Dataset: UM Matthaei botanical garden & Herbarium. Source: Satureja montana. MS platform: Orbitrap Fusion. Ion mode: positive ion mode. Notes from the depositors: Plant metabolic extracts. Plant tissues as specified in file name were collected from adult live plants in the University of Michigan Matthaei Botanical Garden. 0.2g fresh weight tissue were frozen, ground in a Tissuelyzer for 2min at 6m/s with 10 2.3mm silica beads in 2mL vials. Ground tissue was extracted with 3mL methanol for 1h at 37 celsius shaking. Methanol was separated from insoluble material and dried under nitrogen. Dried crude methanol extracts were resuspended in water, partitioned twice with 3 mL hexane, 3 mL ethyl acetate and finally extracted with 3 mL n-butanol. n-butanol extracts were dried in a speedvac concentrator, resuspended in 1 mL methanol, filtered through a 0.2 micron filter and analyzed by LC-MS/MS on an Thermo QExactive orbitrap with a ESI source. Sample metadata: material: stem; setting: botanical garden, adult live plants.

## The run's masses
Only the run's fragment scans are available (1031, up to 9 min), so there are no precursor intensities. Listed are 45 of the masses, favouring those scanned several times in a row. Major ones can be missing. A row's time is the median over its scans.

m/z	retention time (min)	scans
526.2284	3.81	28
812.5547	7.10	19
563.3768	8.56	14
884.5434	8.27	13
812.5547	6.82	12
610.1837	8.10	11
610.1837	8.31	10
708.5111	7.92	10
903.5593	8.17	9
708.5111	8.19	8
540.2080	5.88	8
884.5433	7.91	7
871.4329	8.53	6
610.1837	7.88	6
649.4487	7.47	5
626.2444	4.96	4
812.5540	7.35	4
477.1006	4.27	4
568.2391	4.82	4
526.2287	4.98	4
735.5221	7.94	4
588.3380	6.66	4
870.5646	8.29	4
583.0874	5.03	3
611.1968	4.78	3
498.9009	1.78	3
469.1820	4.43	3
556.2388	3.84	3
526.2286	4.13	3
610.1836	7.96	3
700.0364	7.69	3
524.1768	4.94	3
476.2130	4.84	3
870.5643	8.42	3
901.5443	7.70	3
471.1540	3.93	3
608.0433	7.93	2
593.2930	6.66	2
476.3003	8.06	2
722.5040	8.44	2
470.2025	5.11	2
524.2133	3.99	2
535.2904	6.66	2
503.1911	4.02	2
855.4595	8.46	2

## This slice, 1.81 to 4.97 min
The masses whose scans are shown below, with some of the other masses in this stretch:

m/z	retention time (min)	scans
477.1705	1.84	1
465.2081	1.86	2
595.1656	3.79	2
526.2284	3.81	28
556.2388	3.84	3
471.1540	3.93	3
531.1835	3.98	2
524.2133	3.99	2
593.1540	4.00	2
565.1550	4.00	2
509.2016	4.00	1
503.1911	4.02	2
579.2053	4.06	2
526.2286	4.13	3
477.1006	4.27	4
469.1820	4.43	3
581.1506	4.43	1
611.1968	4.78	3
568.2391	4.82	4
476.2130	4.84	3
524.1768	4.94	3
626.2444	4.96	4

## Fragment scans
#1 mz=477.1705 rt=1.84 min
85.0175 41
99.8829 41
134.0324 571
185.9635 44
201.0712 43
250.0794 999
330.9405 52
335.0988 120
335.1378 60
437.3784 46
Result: Ion formula C18H26N6NaO8+; adduct and structure open. Another ion of the same compound would help confirm this. (p = 0.92).
Annotated peaks:
- m/z 335.0988 C14H15N4O6+ (C4H11N2NaO2 lost)
- m/z 134.0324 C4H5N3NaO+

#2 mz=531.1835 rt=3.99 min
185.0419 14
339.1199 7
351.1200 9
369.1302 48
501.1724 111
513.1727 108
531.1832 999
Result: Tentatively Clemastanin A, COc1cc(C2Oc3c(OC4OC(CO)C(O)C(O)C4O)cc(CCCO)cc3C2CO)ccc1O or a related isomer (C25H32O11, [M+Na]+). (p = 0.52).
Possible structures for C25H32O11 [M+Na]+ (probability):
- Clemastanin A, COc1cc(C2Oc3c(OC4OC(CO)C(O)C(O)C4O)cc(CCCO)cc3C2CO)ccc1O: 7%
- Massonianoside D, COc1cc(C2Oc3c(O)cc(CCCO)cc3C2CO)ccc1OC1OC(CO)C(O)C(O)C1O: 5%
- other: 88%
Annotated peaks:
- m/z 531.1832 precursor
- m/z 513.1727 C25H30NaO10+ (H2O lost)
- m/z 501.1724 C24H30NaO10+ (CH2O lost)
- m/z 369.1302 C19H22NaO6+ (C6H10O5 lost)
- m/z 351.1200 C19H20NaO5+ (C6H12O6 lost)
- m/z 339.1199 C18H20NaO5+ (C7H12O6 lost)
- m/z 185.0419 C6H10NaO5+

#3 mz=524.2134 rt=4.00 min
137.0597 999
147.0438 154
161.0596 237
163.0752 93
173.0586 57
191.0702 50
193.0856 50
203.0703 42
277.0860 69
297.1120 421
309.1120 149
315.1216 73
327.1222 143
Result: C25H34NO11+; most likely C25H30O11 as [M+NH4]+. No structure assigned. (p = 0.99).
Possible structures for C25H30O11 [M+NH4]+ (probability):
- COc1cc(C2Oc3c(OC4OC(CO)C(O)C(O)C4O)cc(C=CCO)cc3C2CO)ccc1O: 6%
- COc1cc(C2Oc3cc(C=CCO)ccc3OC2CO)ccc1OC1OC(CO)C(O)C(O)C1O (in silico): 4%
- other: 90%
Annotated peaks:
- m/z 327.1222 C19H19O5+ (C6H15NO6 lost)
- m/z 315.1216 C18H19O5+
- m/z 297.1120 C18H17O4+
- m/z 277.0860 C18H13O3+
- m/z 203.0703 C12H11O3+
- m/z 193.0856 C11H13O3+
- m/z 191.0702 C11H11O3+
- m/z 163.0752 C10H11O2+
- m/z 161.0596 C10H9O2+
- m/z 147.0438 C9H7O2+
- m/z 137.0597 C8H9O2+

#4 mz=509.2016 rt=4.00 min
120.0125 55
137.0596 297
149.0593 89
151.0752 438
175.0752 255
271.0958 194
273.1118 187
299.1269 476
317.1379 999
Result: Comes out with scan 2, and together they fit one molecule, C25H32O11, as [M+Na]+ there and [M+H]+ here. The ion is then C25H33O11+.
Annotated peaks:
- m/z 317.1379 C18H21O5+ (C7H12O6 lost)
- m/z 299.1269 C18H19O4+
- m/z 273.1118 C16H17O4+
- m/z 271.0958 C16H15O4+
- m/z 175.0752 C11H11O2+
- m/z 151.0752 C9H11O2+
- m/z 149.0593 C9H9O2+
- m/z 137.0596 C8H9O2+

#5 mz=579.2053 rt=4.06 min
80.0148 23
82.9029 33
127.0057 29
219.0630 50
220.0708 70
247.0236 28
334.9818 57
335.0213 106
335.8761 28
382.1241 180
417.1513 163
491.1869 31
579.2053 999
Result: C26H36NaO13+; most likely C26H36O13 as [M+Na]+. No structure assigned. (p = 0.92). Class: Lignan glycosides.
Annotated peaks:
- m/z 579.2053 precursor
- m/z 491.1869 C23H32NaO10+ (C3H4O3 lost)
- m/z 417.1513 C20H26NaO8+ (C6H10O5 lost)
- m/z 382.1241 C16H23NaO9+•
- m/z 335.0213 C9H12NaO12+
- m/z 247.0236 C12H7O6+
- m/z 220.0708 C10H13NaO4+•
- m/z 219.0630 C10H12NaO4+

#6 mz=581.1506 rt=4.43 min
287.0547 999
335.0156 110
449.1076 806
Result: Ion formula C26H29O15+; adduct and structure open. (p = 0.98).
Annotated peaks:
- m/z 449.1076 C21H21O11+ (C5H8O4 lost)
- m/z 287.0547 C15H11O6+

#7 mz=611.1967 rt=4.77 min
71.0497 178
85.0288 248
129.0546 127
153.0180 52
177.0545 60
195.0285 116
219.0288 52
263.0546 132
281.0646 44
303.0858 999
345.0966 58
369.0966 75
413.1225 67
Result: Putatively Neohesperidin (C28H34O15, [M+H]+): COc1ccc(C2CC(=O)c3c(O)cc(OC4OC(CO)C(O)C(O)C4OC4OC(C)C(O)C(O)C4O)cc3O2)cc1O Alternative with the same formula: Hesperidin (COc1ccc(C2CC(=O)c3c(O)cc(OC4OC(COC5OC(C)C(O)C(O)C5O)C(O)C(O)C4O)cc3O2)cc1O). Belongs to Flavonoids.
Annotated peaks:
- m/z 413.1225 C22H21O8+ (C6H14O7 lost)
- m/z 369.0966 C20H17O7+
- m/z 345.0966 C18H17O7+
- m/z 303.0858 C16H15O6+
- m/z 281.0646 C13H13O7+
- m/z 263.0546 C13H11O6+
- m/z 219.0288 C11H7O5+
- m/z 195.0285 C9H7O5+
- m/z 177.0545 C10H9O3+
- m/z 153.0180 C7H5O4+
- m/z 129.0546 C6H9O3+
- m/z 85.0288 C4H5O2+
- m/z 71.0497 C4H7O+

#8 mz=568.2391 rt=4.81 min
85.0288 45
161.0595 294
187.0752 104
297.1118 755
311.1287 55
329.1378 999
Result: C27H38NO12+; most likely C27H34O12 as [M+NH4]+. No structure assigned. (p = 0.99).
Annotated peaks:
- m/z 329.1378 C19H21O5+
- m/z 311.1287 C19H19O4+
- m/z 297.1118 C18H17O4+
- m/z 187.0752 C12H11O2+
- m/z 161.0595 C10H9O2+
- m/z 85.0288 C4H5O2+

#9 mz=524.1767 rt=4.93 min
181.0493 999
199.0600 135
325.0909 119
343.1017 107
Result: C24H30NO12+; most likely C24H26O12 as [M+NH4]+. No structure assigned. (p = 1.00). Class: Tannins.
Possible structures for C24H26O12 [M+NH4]+ (probability):
- COc1cc(C(=O)OCC2OC(Oc3ccccc3C=CC(=O)O)C(O)C(O)C2O)cc(OC)c1O (in silico): 13%
- other: 87%
Annotated peaks:
- m/z 343.1017 C15H19O9+ (C9H11NO3 lost)
- m/z 325.0909 C15H17O8+ (C9H13NO4 lost)
- m/z 199.0600 C9H11O5+
- m/z 181.0493 C9H9O4+

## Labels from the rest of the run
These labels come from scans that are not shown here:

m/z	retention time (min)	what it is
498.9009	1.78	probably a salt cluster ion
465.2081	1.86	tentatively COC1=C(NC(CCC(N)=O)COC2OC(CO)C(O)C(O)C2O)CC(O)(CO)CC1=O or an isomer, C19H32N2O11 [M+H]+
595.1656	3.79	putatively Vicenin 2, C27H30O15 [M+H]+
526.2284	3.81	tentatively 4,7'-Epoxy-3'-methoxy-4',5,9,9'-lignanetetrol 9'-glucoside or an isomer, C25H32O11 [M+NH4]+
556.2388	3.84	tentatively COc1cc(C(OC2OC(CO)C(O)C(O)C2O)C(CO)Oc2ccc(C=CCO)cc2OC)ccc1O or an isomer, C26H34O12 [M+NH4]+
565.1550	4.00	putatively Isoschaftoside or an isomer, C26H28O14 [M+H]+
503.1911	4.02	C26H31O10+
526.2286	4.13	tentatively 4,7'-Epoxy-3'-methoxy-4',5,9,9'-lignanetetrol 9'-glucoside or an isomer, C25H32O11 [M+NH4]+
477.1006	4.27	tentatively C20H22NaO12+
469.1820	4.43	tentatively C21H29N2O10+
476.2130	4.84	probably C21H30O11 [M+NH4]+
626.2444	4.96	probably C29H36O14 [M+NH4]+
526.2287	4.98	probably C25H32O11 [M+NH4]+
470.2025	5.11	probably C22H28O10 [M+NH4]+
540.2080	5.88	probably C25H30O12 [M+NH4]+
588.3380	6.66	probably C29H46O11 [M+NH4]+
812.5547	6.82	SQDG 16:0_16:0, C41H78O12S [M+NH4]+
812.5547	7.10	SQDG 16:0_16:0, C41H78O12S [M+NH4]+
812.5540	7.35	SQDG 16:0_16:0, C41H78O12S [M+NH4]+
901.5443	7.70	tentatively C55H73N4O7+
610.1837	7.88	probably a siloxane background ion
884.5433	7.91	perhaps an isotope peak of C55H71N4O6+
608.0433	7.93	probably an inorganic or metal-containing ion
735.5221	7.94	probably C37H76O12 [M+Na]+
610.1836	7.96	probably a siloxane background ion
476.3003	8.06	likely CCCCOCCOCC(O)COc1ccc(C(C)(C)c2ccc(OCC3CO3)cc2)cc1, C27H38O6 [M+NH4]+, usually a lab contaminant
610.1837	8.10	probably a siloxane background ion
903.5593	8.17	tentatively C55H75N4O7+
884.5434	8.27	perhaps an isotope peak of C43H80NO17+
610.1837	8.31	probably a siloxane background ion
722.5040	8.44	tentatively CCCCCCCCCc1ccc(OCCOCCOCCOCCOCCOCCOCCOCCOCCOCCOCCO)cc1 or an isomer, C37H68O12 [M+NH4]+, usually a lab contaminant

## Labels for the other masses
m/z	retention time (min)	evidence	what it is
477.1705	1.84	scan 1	probably C18H26N6NaO8+
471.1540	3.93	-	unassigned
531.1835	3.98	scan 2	tentatively Clemastanin A or an isomer, C25H32O11 [M+Na]+
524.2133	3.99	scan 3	probably C25H30O11 [M+NH4]+
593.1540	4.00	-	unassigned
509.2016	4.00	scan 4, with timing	probably [M+H]+ of the molecule that gives 531.1835 (tentatively Clemastanin A or an isomer)
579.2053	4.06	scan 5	probably C26H36O13 [M+Na]+
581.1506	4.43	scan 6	C26H29O15+
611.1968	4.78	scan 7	putatively Neohesperidin or an isomer, C28H34O15 [M+H]+
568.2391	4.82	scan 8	probably C27H34O12 [M+NH4]+
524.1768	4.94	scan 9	probably C24H26O12 [M+NH4]+
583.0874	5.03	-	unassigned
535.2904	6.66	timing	probably [M+H-2H2O]+ of the molecule that gives 588.3380 (C29H46O11)
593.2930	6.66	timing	probably [M+Na]+ of the molecule that gives 588.3380 (C29H46O11)
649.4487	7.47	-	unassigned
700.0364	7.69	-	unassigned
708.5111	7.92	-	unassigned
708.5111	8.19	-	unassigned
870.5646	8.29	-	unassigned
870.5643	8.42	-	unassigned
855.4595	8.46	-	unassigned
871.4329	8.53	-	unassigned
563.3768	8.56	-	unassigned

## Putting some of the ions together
- At 3.98 min, 2 masses probably come from one molecule, tentatively Clemastanin A or an isomer (C25H32O11): 531.1835 [M+Na]+ and 509.2016 [M+H]+.
- At 6.66 min, 3 masses probably come from one molecule, C29H46O11: 588.3380 [M+NH4]+, 593.2930 [M+Na]+ and 535.2904 [M+H-2H2O]+.